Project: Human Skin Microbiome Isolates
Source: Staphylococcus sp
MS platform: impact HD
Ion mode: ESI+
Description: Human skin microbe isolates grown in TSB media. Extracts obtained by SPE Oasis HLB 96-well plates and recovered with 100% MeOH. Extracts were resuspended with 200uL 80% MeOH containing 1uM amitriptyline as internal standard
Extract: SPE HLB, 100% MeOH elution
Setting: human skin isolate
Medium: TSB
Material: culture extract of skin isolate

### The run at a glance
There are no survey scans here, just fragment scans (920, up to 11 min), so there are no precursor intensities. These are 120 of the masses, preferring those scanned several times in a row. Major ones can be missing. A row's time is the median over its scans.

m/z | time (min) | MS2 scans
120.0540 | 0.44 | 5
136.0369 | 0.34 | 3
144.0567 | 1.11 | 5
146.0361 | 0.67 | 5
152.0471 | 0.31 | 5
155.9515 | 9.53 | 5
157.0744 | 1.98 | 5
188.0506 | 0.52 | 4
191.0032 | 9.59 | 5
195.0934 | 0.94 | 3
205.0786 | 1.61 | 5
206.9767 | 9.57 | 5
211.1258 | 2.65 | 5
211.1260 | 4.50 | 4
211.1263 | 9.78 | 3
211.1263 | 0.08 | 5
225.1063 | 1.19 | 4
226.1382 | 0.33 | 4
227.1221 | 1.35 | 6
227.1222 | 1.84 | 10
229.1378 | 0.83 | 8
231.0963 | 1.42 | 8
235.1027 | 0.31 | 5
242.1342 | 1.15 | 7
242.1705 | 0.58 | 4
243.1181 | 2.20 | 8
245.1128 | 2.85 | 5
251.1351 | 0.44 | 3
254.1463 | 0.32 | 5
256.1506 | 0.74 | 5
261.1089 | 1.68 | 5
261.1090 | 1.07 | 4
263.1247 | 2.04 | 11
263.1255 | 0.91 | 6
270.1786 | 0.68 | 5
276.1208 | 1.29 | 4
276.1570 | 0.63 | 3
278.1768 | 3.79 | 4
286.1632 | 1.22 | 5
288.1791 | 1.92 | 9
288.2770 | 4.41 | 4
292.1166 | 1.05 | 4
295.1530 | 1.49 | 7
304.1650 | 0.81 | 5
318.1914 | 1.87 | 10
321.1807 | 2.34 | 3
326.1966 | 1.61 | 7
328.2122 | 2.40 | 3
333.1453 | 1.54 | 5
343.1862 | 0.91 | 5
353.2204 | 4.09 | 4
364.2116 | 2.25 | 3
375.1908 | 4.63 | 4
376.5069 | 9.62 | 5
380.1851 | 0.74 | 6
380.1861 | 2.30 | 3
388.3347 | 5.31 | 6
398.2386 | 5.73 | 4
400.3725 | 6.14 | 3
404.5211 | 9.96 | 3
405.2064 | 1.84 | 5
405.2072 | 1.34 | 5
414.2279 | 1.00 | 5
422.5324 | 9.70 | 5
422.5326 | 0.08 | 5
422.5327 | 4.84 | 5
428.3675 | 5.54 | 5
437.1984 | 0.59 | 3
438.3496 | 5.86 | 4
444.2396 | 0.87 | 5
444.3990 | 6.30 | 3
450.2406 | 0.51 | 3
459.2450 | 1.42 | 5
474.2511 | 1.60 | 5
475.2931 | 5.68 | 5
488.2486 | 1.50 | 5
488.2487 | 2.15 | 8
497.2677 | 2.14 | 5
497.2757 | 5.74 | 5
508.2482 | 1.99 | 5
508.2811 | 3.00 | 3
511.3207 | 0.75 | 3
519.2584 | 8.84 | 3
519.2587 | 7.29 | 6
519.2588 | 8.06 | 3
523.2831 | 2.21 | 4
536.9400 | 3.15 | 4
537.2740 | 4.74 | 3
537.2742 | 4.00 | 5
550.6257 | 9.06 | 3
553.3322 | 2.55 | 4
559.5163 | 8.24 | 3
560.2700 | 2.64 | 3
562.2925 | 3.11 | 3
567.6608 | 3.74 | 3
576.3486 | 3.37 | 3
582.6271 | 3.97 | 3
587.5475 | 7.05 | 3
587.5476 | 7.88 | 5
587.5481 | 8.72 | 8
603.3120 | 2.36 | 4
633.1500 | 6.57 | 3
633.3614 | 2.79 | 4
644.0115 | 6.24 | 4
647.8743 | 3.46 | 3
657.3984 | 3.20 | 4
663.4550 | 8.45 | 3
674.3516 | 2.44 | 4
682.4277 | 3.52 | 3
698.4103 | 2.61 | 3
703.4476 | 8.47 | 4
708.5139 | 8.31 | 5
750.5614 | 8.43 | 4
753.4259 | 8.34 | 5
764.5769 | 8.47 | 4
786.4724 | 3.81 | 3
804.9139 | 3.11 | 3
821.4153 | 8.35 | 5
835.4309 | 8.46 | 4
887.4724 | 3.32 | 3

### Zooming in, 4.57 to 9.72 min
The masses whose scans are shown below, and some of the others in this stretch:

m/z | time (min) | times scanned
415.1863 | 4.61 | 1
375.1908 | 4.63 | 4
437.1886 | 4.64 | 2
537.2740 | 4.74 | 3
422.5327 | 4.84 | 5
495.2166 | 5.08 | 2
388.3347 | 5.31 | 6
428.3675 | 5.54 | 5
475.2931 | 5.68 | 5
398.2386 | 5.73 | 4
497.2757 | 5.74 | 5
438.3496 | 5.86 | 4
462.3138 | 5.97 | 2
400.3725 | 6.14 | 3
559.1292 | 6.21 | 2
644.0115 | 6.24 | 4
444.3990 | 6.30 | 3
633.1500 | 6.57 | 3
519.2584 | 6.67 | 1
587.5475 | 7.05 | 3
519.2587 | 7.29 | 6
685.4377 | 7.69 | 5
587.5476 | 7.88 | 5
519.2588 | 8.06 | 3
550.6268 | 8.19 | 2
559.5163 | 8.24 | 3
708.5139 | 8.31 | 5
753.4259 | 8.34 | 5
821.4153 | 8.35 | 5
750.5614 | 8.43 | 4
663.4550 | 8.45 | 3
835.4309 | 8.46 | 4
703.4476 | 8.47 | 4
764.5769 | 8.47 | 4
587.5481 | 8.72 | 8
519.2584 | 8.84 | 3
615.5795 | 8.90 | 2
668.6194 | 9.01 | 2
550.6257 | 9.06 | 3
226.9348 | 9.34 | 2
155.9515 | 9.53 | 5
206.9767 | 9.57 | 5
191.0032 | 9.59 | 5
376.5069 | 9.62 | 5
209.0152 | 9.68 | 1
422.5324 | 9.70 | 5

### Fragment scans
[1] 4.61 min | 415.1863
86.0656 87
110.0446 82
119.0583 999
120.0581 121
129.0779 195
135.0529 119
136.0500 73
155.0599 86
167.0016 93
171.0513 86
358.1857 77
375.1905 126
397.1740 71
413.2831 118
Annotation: Small ions: 136.0500 C6H6N3O+.

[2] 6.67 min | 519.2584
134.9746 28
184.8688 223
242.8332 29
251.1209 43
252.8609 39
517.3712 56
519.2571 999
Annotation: Tentative composition C27H34F3N4O3+. This scan alone may not settle the call.

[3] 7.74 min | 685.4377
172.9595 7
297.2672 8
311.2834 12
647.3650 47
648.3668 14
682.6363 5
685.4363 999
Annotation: Tentative composition C42H63NaO4P+. Another ion of the same compound would help confirm this.

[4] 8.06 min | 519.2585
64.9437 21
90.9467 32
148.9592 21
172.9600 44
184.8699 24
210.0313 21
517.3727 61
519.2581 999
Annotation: Tentative composition C27H34F3N4O3+. This scan alone may not settle the call.

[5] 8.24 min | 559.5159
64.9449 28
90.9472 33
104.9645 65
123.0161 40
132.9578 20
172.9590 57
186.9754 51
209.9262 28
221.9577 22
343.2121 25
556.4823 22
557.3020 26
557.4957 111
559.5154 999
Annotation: Likely inorganic or metal-containing ion. Confidence 0.65.

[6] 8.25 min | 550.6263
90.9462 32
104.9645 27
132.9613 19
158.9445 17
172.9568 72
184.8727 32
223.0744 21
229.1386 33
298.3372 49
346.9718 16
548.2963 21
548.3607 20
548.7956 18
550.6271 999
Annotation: Likely inorganic or metal-containing ion. This scan alone may not settle the call. Confidence 0.78.

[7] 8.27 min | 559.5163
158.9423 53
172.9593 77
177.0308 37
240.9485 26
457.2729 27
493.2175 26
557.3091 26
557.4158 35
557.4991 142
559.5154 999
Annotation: Likely inorganic or metal-containing ion. This scan alone may not settle the call. Confidence 0.78.

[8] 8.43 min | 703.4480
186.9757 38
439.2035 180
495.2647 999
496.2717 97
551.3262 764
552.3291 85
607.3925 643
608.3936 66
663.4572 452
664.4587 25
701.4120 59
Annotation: Tentative composition C42H65NaO5P+. Confidence 0.87.
Annotated peaks: 439.2035 C26H32O4P+; 551.3262 C32H49NaO4P+; 607.3925 C38H56O4P+ loss of C4H9NaO

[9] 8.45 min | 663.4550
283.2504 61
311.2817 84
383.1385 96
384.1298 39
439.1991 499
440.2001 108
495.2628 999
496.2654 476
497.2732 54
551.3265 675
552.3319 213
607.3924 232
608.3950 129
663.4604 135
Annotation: Ion formula C42H64O4P+; adduct and structure open. This scan alone may not settle the call.

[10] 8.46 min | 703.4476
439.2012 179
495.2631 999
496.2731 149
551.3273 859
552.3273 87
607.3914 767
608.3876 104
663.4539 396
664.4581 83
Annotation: Tentative composition C42H65NaO5P+. Confidence 0.87.
Annotated peaks: 439.2012 C24H33NaO4P+; 495.2631 C28H41NaO4P+; 496.2731 C30H41O4P+•; 607.3914 C38H56O4P+ loss of C4H9NaO; 663.4539 C42H64O4P+ loss of HNaO

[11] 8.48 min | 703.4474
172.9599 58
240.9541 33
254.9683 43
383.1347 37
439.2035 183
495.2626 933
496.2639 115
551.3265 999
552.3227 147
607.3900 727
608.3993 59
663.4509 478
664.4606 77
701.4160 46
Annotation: Tentative composition C42H65NaO5P+. Confidence 0.87.
Annotated peaks: 439.2035 C26H32O4P+; 495.2626 C28H41NaO4P+; 551.3265 C32H49NaO4P+

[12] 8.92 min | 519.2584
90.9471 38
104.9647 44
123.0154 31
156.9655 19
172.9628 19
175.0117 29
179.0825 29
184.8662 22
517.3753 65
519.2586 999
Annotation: Tentative composition C27H34F3N4O3+. This scan alone may not settle the call.

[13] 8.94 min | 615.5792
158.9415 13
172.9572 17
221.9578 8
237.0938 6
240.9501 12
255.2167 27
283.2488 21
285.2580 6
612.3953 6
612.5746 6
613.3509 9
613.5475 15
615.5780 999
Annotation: Likely inorganic or metal-containing ion. Confidence 0.80.

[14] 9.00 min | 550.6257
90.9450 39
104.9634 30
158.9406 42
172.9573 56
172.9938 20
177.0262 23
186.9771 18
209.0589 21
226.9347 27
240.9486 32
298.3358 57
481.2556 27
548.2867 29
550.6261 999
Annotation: Likely inorganic or metal-containing ion. Confidence 0.80.

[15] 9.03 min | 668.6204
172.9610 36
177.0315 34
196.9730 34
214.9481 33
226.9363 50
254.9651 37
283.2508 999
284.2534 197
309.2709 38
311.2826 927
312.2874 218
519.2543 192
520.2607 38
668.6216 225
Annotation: Tentative composition C41H82NO5+. The call may need more than this one scan. Confidence 0.71.

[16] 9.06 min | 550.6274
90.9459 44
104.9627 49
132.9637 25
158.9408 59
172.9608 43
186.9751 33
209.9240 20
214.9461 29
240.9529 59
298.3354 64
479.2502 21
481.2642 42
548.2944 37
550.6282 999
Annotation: Likely inorganic or metal-containing ion. Confidence 0.65.

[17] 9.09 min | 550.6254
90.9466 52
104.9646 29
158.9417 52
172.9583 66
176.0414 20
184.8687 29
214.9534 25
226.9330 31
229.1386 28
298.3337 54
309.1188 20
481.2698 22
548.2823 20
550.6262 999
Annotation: Likely inorganic or metal-containing ion. Confidence 0.80.

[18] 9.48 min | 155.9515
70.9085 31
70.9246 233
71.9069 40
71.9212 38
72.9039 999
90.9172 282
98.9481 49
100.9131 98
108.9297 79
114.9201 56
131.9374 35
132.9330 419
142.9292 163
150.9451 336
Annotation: Likely inorganic or metal-containing ion. Confidence 0.80.

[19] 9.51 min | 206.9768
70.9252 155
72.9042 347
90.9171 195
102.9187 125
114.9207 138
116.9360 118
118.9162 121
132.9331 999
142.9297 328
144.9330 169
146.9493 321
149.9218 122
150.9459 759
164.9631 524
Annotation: Likely inorganic or metal-containing ion. Confidence 0.80.

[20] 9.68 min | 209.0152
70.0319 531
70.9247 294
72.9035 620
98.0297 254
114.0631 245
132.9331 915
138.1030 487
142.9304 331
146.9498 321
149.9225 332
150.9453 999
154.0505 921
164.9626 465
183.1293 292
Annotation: Likely inorganic or metal-containing ion. Confidence 0.80.

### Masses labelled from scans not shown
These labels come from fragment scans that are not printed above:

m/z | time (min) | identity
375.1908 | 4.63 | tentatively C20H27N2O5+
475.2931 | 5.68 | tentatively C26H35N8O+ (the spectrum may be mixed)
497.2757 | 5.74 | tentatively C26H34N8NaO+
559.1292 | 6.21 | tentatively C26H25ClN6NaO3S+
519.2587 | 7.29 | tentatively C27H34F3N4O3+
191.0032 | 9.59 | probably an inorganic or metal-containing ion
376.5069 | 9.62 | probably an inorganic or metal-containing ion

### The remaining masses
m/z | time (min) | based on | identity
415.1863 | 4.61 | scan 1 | unlabelled
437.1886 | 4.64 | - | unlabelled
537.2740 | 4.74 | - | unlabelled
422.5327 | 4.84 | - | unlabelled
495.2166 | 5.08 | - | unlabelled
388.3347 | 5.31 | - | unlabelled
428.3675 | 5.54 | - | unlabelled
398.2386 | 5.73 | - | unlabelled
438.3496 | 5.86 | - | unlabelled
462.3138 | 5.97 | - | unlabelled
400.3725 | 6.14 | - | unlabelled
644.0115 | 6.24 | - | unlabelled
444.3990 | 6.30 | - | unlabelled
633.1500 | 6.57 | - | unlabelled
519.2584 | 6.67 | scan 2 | tentatively C27H34F3N4O3+
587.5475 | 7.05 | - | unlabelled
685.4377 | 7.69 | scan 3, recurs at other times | tentatively C42H63NaO4P+ (perhaps background, or a peak's tail)
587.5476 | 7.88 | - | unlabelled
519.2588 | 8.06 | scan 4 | tentatively C27H34F3N4O3+
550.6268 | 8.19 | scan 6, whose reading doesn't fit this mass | unlabelled
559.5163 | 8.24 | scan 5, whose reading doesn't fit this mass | unlabelled
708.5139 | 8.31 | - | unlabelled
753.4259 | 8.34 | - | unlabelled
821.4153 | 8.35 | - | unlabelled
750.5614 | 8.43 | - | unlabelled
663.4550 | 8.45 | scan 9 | probably C42H64O4P+
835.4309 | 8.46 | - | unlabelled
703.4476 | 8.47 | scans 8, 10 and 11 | tentatively C42H65NaO5P+
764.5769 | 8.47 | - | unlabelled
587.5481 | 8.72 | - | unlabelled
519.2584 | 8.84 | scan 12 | tentatively C27H34F3N4O3+
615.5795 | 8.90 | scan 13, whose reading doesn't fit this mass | unlabelled
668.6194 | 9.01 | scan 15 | tentatively C41H82NO5+
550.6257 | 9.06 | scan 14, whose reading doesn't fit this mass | unlabelled
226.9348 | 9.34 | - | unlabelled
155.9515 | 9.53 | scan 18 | probably an inorganic or metal-containing ion
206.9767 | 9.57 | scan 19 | probably an inorganic or metal-containing ion
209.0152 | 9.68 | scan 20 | probably an inorganic or metal-containing ion
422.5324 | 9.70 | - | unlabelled